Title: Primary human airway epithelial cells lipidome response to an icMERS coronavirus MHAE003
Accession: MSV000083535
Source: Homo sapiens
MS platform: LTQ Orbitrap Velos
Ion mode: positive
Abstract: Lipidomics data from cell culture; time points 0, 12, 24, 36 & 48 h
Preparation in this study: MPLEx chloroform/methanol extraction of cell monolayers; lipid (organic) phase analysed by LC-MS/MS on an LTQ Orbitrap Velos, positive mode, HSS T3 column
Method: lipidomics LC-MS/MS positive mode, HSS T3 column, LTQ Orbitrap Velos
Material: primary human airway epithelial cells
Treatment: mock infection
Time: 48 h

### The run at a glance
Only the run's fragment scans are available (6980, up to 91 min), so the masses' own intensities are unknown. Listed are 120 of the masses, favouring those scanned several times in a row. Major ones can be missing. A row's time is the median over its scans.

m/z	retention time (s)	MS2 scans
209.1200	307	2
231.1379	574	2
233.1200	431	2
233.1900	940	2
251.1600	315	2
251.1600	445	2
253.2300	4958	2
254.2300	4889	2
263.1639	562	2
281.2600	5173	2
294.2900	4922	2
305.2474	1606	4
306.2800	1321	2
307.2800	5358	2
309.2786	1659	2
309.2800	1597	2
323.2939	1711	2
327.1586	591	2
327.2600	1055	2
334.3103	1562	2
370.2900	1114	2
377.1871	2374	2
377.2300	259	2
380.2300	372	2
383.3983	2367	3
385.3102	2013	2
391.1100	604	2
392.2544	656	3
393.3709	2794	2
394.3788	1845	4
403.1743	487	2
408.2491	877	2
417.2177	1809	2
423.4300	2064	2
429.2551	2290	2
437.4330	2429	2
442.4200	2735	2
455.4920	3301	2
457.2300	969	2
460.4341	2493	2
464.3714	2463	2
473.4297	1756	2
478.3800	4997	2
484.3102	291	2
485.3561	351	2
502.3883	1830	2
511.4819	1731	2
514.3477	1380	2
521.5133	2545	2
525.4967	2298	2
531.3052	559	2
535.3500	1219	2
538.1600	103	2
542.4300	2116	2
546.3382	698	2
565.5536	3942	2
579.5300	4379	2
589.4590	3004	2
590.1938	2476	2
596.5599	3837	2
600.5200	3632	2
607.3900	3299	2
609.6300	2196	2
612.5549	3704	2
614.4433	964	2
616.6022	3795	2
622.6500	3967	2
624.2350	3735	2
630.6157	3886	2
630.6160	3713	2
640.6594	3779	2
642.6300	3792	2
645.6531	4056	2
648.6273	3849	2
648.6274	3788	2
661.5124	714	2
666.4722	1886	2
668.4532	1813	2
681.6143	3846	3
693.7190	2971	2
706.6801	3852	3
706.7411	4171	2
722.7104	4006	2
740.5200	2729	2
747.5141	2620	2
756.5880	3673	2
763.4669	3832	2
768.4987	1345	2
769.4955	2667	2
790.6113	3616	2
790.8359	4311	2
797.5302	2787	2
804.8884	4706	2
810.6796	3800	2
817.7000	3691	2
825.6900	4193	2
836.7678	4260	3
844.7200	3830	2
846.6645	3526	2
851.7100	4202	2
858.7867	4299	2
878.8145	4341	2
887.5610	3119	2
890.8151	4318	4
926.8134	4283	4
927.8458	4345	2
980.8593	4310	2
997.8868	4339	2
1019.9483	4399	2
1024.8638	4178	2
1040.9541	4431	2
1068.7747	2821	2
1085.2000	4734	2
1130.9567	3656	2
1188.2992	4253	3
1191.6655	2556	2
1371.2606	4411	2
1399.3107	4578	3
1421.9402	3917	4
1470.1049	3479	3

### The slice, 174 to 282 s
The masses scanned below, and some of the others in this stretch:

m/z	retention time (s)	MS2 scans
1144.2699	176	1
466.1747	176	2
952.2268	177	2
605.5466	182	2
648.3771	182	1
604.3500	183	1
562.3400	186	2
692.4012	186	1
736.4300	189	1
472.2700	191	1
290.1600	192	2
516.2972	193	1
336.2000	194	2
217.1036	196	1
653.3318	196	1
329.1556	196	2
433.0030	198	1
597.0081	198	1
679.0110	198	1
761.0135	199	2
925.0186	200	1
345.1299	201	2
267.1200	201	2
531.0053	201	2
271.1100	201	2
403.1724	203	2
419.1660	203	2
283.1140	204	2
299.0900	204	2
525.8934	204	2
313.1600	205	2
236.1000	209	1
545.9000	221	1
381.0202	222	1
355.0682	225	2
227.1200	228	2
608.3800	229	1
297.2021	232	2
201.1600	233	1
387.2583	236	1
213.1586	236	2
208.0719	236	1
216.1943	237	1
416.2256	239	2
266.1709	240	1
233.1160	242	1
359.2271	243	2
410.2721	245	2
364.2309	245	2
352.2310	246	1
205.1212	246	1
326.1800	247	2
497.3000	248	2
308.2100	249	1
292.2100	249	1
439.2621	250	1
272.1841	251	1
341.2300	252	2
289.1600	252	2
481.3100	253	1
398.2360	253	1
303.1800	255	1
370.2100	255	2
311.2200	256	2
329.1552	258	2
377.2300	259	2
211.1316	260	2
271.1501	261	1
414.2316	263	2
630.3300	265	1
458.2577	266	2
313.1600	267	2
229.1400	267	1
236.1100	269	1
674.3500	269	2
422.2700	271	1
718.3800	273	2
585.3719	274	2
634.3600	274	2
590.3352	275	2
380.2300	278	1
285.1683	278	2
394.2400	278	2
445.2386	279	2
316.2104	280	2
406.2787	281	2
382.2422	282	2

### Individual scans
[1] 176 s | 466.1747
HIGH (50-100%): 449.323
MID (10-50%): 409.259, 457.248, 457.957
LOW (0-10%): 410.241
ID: Ion formula probably C19H34NO8P2+. Another ion of the same compound would help confirm this. Some main peaks are unassigned, so the spectrum may be mixed.

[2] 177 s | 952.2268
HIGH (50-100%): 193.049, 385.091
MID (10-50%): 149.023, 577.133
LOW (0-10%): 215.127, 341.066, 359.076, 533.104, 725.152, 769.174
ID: C48H42NO20+; most likely C48H38O20 as [M+NH4]+. No structure assigned.
Assigned peaks: 149.023 = C8H5O3+ | 193.049 = C10H9O4+ | 215.127 = C11H19O4+ | 341.066 = C18H13O7+ | 359.076 = C18H15O8+ | 385.091 = C20H17O8+ | 577.133 = C30H25O12+
Candidates for C48H38O20 [M+NH4]+, with the chance of each: O=C(O)c1ccc(C(=O)OCCOC(=O)c2ccc(C(=O)OCCOC(=O)c3ccc(C(=O)OCCOC(=O)c4ccc(C(=O)OCCOC(=O)c5ccc(C(=O)O)cc5)cc4)cc3)cc2)cc1 (in silico) 0.14 | O=C(O)c1ccccc1C(=O)OCCOC(=O)c1ccccc1C(=O)OCCOC(=O)c1ccccc1C(=O)OCCOC(=O)c1ccccc1C(=O)OCCOC(=O)c1ccccc1C(=O)O (in silico) 0.05 | something else 0.81

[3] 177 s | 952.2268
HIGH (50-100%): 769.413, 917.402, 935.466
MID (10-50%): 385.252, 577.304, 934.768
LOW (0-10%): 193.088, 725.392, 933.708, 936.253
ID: Ion formula probably C48H42NO20+. A better scan would help confirm this. Some main peaks are unassigned, so the spectrum may be mixed.

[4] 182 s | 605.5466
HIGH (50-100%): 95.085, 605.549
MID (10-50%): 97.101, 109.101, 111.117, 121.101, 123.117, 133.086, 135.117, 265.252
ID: C39H73O4+; most likely C39H74O5 as [M+H-H2O]+. No structure assigned.
Assigned peaks: 95.085 = C7H11+ | 97.101 = C7H13+ | 109.101 = C8H13+ | 111.117 = C8H15+ | 121.101 = C9H13+ | 123.117 = C9H15+ | 135.117 = C10H15+ | 265.252 = C18H33O+ | 605.549 = C39H73O4+ (precursor)

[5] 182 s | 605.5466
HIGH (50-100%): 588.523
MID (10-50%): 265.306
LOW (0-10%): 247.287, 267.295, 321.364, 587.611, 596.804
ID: Ion formula C39H73O4+; adduct and structure open. A better scan would help confirm this.

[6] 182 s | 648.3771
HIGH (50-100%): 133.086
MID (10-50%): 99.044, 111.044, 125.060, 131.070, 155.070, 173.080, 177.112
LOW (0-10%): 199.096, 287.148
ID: C28H58NO15+; most likely C28H54O15 as [M+NH4]+. No structure assigned.
Assigned peaks: 99.044 = C5H7O2+ | 111.044 = C6H7O2+ | 125.060 = C7H9O2+ | 131.070 = C6H11O3+ | 133.086 = C6H13O3+ | 155.070 = C8H11O3+ | 173.080 = C8H13O4+ | 177.112 = C8H17O4+ | 199.096 = C10H15O4+ | 287.148 = C14H23O6+

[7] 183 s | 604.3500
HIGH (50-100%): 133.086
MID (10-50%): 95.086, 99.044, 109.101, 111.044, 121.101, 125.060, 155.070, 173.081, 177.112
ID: C26H54NO14+; most likely C26H50O14 as [M+NH4]+. No structure assigned.
Assigned peaks: 95.086 = C7H11+ | 99.044 = C5H7O2+ | 109.101 = C8H13+ | 111.044 = C6H7O2+ | 121.101 = C9H13+ | 125.060 = C7H9O2+ | 133.086 = C6H13O3+ | 155.070 = C8H11O3+ | 173.081 = C8H13O4+ | 177.112 = C8H17O4+

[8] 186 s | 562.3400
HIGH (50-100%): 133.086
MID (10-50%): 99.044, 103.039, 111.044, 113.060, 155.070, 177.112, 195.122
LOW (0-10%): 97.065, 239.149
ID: Low-mass fragments fit 103.039 C4H7O3+. Candidate ion formulas, none certain: C28H52NO8S+ 0.24.

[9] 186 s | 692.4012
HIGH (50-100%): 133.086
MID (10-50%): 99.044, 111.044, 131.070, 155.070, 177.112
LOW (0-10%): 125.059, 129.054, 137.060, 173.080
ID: Ion formula probably C30H62NO16+.
Assigned peaks: 99.044 = C5H7O2+ | 111.044 = C6H7O2+ | 125.059 = C7H9O2+ | 129.054 = C6H9O3+ | 131.070 = C6H11O3+ | 133.086 = C6H13O3+ | 137.060 = C8H9O2+ | 155.070 = C8H11O3+ | 173.080 = C8H13O4+ | 177.112 = C8H17O4+

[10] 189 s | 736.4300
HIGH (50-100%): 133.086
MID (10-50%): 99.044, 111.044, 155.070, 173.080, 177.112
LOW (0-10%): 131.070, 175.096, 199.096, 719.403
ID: Ion formula probably C32H66NO17+.
Assigned peaks: 99.044 = C5H7O2+ | 111.044 = C6H7O2+ | 131.070 = C6H11O3+ | 133.086 = C6H13O3+ | 155.070 = C8H11O3+ | 173.080 = C8H13O4+ | 175.096 = C8H15O4+ | 177.112 = C8H17O4+ | 199.096 = C10H15O4+ | 719.403 = C32H63O17+

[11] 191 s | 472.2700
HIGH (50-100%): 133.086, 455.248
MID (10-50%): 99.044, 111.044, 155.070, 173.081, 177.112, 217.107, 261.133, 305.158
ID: C20H42NO11+; most likely C20H38O11 as [M+NH4]+. No structure assigned.
Assigned peaks: 99.044 = C5H7O2+ | 111.044 = C6H7O2+ | 133.086 = C6H13O3+ | 155.070 = C8H11O3+ | 173.081 = C8H13O4+ | 177.112 = C8H17O4+ | 217.107 = C10H17O5+ | 455.248 = C20H39O11+

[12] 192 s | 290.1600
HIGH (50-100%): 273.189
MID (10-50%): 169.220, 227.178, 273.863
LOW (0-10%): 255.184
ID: Ion formula C13H24NO6+; adduct and structure open. A better scan would help confirm this. Some main peaks are unassigned, so the spectrum may be mixed.

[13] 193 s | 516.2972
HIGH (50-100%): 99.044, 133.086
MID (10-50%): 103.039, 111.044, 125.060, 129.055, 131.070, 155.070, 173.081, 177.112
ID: C22H46NO12+; most likely C22H42O12 as [M+NH4]+. No structure assigned.
Assigned peaks: 99.044 = C5H7O2+ | 103.039 = C4H7O3+ | 111.044 = C6H7O2+ | 125.060 = C7H9O2+ | 129.055 = C6H9O3+ | 131.070 = C6H11O3+ | 133.086 = C6H13O3+ | 155.070 = C8H11O3+ | 173.081 = C8H13O4+ | 177.112 = C8H17O4+
Candidates for C22H42O12 [M+NH4]+, with the chance of each: OCCOCCOCCOCCOC1COC2C(OCCOCCOCCOCCO)COC12 0.11 | O=C(CCCCC(=O)OCCOCCOCCOCCO)OCCOCCOCCOCCO 0.05 | something else 0.84

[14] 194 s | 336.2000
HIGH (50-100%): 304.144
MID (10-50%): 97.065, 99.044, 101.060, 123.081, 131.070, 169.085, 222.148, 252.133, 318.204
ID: Ion formula probably C15H30NO7+. The call may need more than this one scan.
Assigned peaks: 97.065 = C6H9O+ | 99.044 = C5H7O2+ | 101.060 = C5H9O2+ | 123.081 = C8H11O+ | 131.070 = C6H11O3+ | 169.085 = C9H13O3+ | 222.148 = C13H20NO2+

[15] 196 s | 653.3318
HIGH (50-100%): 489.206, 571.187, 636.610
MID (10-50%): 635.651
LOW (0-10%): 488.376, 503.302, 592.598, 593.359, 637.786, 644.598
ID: Ion formula probably C28H54NaO15+. Another ion of the same compound would help confirm this.

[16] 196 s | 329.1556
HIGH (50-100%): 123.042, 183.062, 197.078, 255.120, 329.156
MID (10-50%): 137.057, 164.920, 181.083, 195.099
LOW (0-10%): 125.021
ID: C14H26NaO7+; most likely C14H26O7 as [M+Na]+. No structure assigned.
Assigned peaks: 123.042 = C5H8NaO2+ | 125.021 = C4H6NaO3+ | 137.057 = C6H10NaO2+ | 181.083 = C8H14NaO3+ | 183.062 = C7H12NaO4+ | 195.099 = C9H16NaO3+ | 197.078 = C8H14NaO4+ | 255.120 = C11H20NaO5+ | 329.156 = C14H26NaO7+ (precursor)

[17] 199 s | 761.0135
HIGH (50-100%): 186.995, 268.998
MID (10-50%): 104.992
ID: Reads as salt cluster ion (C18H27O18Na10+).

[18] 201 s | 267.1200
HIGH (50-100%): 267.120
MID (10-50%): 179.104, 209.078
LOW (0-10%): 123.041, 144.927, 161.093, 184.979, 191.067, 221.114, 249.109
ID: C12H20NaO5+; most likely C12H20O5 as [M+Na]+. No structure assigned.
Assigned peaks: 123.041 = C5H8NaO2+ | 179.104 = C9H16NaO2+ | 191.067 = C9H12NaO3+ | 209.078 = C9H14NaO4+ | 221.114 = C11H18NaO3+ | 249.109 = C12H18NaO4+ | 267.120 = C12H20NaO5+ (precursor)

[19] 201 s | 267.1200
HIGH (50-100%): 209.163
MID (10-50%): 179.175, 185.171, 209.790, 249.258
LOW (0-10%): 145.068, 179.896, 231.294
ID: Ion formula C12H20NaO5+; adduct and structure open. A better scan would help confirm this. Some main peaks are unassigned, so the spectrum may be mixed.

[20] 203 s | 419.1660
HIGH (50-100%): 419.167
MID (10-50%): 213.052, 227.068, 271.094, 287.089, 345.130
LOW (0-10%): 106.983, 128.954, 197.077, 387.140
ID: Losses from the precursor: CH4O to 387.140. Candidate ion formulas, none certain: C18H31N2O5S2+ 0.08.

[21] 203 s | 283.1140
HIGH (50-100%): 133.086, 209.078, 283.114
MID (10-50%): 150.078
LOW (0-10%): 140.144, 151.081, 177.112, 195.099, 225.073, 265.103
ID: C12H20NaO6+; most likely C12H20O6 as [M+Na]+. No structure assigned.
Assigned peaks: 133.086 = C6H13O3+ | 177.112 = C8H17O4+ | 195.099 = C9H16NaO3+ | 209.078 = C9H14NaO4+ | 225.073 = C9H14NaO5+ | 265.103 = C12H18NaO5+ | 283.114 = C12H20NaO6+ (precursor)
Candidates for C12H20O6 [M+Na]+, with the chance of each: 1,2,3-tripropanoylglycerol, CCC(=O)OCC(COC(=O)CC)OC(=O)CC 0.04 | CC1(C)OCC(C2OC3OC(C)(C)OC3C2O)O1 0.04 | CC1(C)OCC(C2OC(O)C3OC(C)(C)OC32)O1 0.03 | something else 0.89

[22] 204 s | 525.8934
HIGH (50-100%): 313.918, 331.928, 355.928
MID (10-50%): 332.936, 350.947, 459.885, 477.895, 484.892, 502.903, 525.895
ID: Likely inorganic or metal-containing ion.

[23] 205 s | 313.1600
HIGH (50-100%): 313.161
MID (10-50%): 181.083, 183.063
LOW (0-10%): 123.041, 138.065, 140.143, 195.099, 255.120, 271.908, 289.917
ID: C14H26NaO6+; most likely C14H26O6 as [M+Na]+. No structure assigned.
Assigned peaks: 123.041 = C5H8NaO2+ | 181.083 = C8H14NaO3+ | 183.063 = C7H12NaO4+ | 195.099 = C9H16NaO3+ | 255.120 = C11H20NaO5+ | 313.161 = C14H26NaO6+ (precursor)

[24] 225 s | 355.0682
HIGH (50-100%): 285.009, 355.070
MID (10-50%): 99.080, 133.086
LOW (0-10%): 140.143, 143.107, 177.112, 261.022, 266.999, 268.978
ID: Likely siloxane background ion.

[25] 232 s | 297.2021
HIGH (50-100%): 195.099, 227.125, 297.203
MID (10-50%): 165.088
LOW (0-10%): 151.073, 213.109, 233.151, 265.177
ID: Unassigned.

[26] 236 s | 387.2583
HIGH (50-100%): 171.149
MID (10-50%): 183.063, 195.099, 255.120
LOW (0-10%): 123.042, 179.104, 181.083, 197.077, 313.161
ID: Candidate ion formulas, none certain: C18H35N4O5+ 0.08.

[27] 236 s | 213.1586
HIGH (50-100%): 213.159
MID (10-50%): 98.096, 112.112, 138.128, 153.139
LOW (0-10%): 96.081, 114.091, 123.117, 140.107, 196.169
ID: Ion formula probably C11H21N2O2+.
Assigned peaks: 96.081 = C6H10N+ | 98.096 = C6H12N+ | 112.112 = C7H14N+ | 114.091 = C6H12NO+ | 123.117 = C9H15+ | 138.128 = C9H16N+ | 140.107 = C8H14NO+ | 153.139 = C9H17N2+ | 213.159 = C11H21N2O2+ (precursor)

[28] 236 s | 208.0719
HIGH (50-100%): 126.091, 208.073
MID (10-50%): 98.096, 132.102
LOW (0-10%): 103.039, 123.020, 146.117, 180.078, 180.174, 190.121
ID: Candidate ion formulas, none certain: C7H15NO4P+ 0.61. Assuming C7H15NO4P+: peaks explained: 180.078 C6H15NO3P+, 126.091 C7H12NO+, 98.096 C6H12N+.

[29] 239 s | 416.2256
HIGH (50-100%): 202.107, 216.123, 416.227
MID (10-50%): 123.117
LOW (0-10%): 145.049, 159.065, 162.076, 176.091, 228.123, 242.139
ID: Ion formula probably C20H34NO8+.
Assigned peaks: 123.117 = C9H15+ | 162.076 = C6H12NO4+ | 176.091 = C7H14NO4+ | 202.107 = C9H16NO4+ | 216.123 = C10H18NO4+ | 228.123 = C11H18NO4+ | 416.227 = C20H34NO8+ (precursor)

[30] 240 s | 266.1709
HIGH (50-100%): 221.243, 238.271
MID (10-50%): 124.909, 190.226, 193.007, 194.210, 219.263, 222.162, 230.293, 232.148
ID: Ion formula C13H25NNaO3+; adduct and structure open. Another ion of the same compound would help confirm this. Some main peaks are unassigned, so the spectrum may be mixed.

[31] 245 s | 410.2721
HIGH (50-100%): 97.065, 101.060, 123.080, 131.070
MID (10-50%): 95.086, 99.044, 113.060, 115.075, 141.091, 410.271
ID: C19H40NO8+; most likely C19H36O8 as [M+NH4]+. No structure assigned.
Assigned peaks: 95.086 = C7H11+ | 97.065 = C6H9O+ | 99.044 = C5H7O2+ | 101.060 = C5H9O2+ | 113.060 = C6H9O2+ | 115.075 = C6H11O2+ | 123.080 = C8H11O+ | 131.070 = C6H11O3+ | 141.091 = C8H13O2+ | 410.271 = C19H40NO8+ (precursor)

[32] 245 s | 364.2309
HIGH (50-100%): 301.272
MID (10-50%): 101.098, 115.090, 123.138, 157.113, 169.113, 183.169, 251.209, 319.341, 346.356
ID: Ion formula probably C17H34NO7+. A better scan would help confirm this. Some main peaks are unassigned, so the spectrum may be mixed.

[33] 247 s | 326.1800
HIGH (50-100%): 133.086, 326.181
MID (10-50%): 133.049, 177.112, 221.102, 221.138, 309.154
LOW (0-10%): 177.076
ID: [M+NH4]+ of C13H24O8; best candidate, uncertain: 1,3,6,9,12,15,18-heptaoxacycloicosan-2-one, O=C1OCCOCCOCCOCCOCCOCCO1.
Assigned peaks: 133.049 = C5H9O4+ | 133.086 = C6H13O3+ | 177.076 = C7H13O5+ | 177.112 = C8H17O4+ | 221.102 = C9H17O6+ | 221.138 = C10H21O5+ | 309.154 = C13H25O8+ | 326.181 = C13H28NO8+ (precursor)
Candidates for C13H24O8 [M+NH4]+, with the chance of each: 1,3,6,9,12,15,18-heptaoxacycloicosan-2-one, O=C1OCCOCCOCCOCCOCCOCCO1 0.70 | 1,4,7,10,13,16-hexaoxacyclooctadecane-2-carboxylic acid, O=C(O)C1COCCOCCOCCOCCOCCO1 0.05 | something else 0.25

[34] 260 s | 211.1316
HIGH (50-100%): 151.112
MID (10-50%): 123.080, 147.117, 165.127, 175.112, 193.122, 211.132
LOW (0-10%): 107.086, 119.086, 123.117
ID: Ion formula C12H19O3+; adduct and structure open.
Assigned peaks: 107.086 = C8H11+ | 119.086 = C9H11+ | 123.080 = C8H11O+ | 123.117 = C9H15+ | 147.117 = C11H15+ | 151.112 = C10H15O+ | 165.127 = C11H17O+ | 175.112 = C12H15O+ | 193.122 = C12H17O2+ | 211.132 = C12H19O3+ (precursor)

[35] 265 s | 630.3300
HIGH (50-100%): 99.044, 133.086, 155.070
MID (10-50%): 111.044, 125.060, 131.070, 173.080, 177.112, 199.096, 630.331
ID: Candidate ion formulas, none certain: C27H52NO15+ 0.46.

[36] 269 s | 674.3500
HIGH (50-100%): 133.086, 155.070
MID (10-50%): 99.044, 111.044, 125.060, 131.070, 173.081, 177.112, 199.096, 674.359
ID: Best structure, with high confidence: Naloxegol, C=CCN1CCC23c4c5ccc(O)c4OC2C(OCCOCCOCCOCCOCCOCCOCCOC)CCC3(O)C1C5 (C34H53NO11, [M+Na]+).
Assigned peaks: 99.044 = C5H7O2+ | 111.044 = C6H7O2+ | 125.060 = C7H9O2+ | 131.070 = C6H11O3+ | 133.086 = C6H13O3+ (piece *COCCOCCOC) | 155.070 = C8H11O3+ | 173.081 = C8H13O4+ | 177.112 = C8H17O4+ (piece *COCCOCCOCCOC) | 199.096 = C10H15O4+
Candidates for C34H53NO11 [M+Na]+, with the chance of each: Naloxegol, C=CCN1CCC23c4c5ccc(O)c4OC2C(OCCOCCOCCOCCOCCOCCOCCOC)CCC3(O)C1C5 1.00 | something else 0.00

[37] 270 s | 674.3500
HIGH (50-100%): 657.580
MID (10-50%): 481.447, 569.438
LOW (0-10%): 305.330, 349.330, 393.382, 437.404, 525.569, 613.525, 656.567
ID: Ion formula probably C34H53NNaO11+. A better scan would help confirm this. Some main peaks are unassigned, so the spectrum may be mixed.

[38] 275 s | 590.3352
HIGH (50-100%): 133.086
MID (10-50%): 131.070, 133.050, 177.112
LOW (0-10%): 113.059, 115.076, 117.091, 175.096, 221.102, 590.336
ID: C25H52NO14+; most likely C25H48O14 as [M+NH4]+. No structure assigned.
Assigned peaks: 117.091 = C6H13O2+ | 131.070 = C6H11O3+ | 133.050 = C5H9O4+ | 133.086 = C6H13O3+ | 175.096 = C8H15O4+ | 177.112 = C8H17O4+ | 221.102 = C9H17O6+ | 590.336 = C25H52NO14+ (precursor)
Candidates, with the chance of each: C=COCCOCCOCCOCCOCCOCCOCCOCCOCCOCCOCCOC(=O)O as [M+NH4]+ (in silico) 0.07 | NCCOCCOCCOCCOCCOCCOCCOCCOCCOCCOCCOCCOC(=O)O as [M+H]+ 0.06 | C=COC(=O)OCCOCCOCCOCCOCCOCCOCCOCCOCCOCCOCCO as [M+NH4]+ (in silico) 0.04 | something else 0.83

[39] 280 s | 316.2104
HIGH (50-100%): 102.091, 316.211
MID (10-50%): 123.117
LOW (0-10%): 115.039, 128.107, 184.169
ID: C16H30NO5+; most likely C16H29NO5 as [M+H]+. No structure assigned. Likely class: Fatty Acyls.
Assigned peaks: 102.091 = C5H12NO+ | 123.117 = C9H15+ | 128.107 = C7H14NO+ | 184.169 = C11H22NO+ | 316.211 = C16H30NO5+ (precursor)
Candidates for C16H29NO5 [M+H]+, with the chance of each: COC(=O)CCC(=O)OCCN1C(C)(C)CC(O)CC1(C)C 0.11 | CC1(C)CC(OC(=O)CCCC(=O)O)CC(C)(C)N1CCO (in silico) 0.03 | COC(=O)CCC(=O)OC1CC(C)(C)N(CCO)C(C)(C)C1 (in silico) 0.03 | something else 0.83

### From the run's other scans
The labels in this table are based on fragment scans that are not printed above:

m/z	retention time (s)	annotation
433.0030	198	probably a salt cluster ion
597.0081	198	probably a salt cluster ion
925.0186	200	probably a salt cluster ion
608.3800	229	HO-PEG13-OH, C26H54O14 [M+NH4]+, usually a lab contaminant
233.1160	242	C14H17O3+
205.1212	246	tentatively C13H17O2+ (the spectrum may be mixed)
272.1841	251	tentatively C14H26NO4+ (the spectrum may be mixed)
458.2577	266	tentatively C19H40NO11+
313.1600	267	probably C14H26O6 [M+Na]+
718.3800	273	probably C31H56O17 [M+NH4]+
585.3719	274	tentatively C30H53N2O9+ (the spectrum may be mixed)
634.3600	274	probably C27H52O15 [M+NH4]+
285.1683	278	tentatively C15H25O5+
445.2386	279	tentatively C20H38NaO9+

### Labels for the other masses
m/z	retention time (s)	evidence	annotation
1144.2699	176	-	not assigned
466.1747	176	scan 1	tentatively C19H34NO8P2+ (the spectrum may be mixed)
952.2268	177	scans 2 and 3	probably C48H38O20 [M+NH4]+
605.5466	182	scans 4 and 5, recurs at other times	probably C39H74O5 [M+H-H2O]+ (perhaps background, or a peak's tail)
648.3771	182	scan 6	probably C28H54O15 [M+NH4]+
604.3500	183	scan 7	probably C26H50O14 [M+NH4]+
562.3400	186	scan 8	not assigned
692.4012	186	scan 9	tentatively C30H62NO16+
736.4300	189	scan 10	tentatively C32H66NO17+
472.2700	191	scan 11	probably C20H38O11 [M+NH4]+
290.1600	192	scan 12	probably C13H24NO6+ (the spectrum may be mixed)
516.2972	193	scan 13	probably C22H42O12 [M+NH4]+
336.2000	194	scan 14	tentatively C15H30NO7+
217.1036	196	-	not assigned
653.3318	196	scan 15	tentatively C28H54NaO15+
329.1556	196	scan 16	probably C14H26O7 [M+Na]+
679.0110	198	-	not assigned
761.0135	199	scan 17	probably a salt cluster ion
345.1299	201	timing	probably [M+K]+ of the molecule that gives 329.1556 (C14H26O7)
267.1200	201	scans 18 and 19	probably C12H20O5 [M+Na]+
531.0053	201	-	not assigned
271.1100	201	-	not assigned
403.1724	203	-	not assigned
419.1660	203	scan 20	not assigned
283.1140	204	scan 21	probably C12H20O6 [M+Na]+
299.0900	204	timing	probably [M+K]+ of the molecule that gives 283.1140 (C12H20O6)
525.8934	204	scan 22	probably an inorganic or metal-containing ion
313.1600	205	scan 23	probably C14H26O6 [M+Na]+
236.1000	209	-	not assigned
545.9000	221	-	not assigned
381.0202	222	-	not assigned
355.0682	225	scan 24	probably a siloxane background ion
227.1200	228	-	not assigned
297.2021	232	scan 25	not assigned
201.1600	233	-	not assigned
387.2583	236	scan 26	not assigned
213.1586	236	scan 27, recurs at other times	tentatively C11H21N2O2+ (perhaps background, or a peak's tail)
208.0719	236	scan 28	not assigned
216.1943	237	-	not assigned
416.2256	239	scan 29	tentatively C20H34NO8+
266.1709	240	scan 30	probably C13H25NNaO3+ (the spectrum may be mixed)
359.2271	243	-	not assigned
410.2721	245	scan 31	probably C19H36O8 [M+NH4]+
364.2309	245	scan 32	tentatively C17H34NO7+ (the spectrum may be mixed)
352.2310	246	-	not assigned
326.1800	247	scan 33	tentatively 1,3,6,9,12,15,18-heptaoxacycloicosan-2-one, C13H24O8 [M+NH4]+, usually a lab contaminant
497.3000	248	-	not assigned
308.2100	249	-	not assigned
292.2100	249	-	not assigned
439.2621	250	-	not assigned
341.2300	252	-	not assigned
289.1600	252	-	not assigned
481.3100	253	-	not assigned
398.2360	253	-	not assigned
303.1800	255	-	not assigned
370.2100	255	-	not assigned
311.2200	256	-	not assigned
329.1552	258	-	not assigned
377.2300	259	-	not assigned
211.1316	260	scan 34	C12H19O3+
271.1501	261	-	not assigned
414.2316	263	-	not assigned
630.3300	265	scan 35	not assigned
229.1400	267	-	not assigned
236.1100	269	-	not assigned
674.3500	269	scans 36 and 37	Naloxegol, C34H53NO11 [M+Na]+, usually a lab contaminant
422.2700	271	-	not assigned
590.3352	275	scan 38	probably C25H48O14 [M+NH4]+
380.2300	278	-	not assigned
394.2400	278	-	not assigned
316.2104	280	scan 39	probably C16H29NO5 [M+H]+
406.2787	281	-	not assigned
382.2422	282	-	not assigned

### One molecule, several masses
- At 196 s, 2 masses probably come from one molecule, C14H26O7: 329.1556 [M+Na]+ and 345.1299 [M+K]+.
- At 204 s, 2 masses probably come from one molecule, C12H20O6: 283.1140 [M+Na]+ and 299.0900 [M+K]+.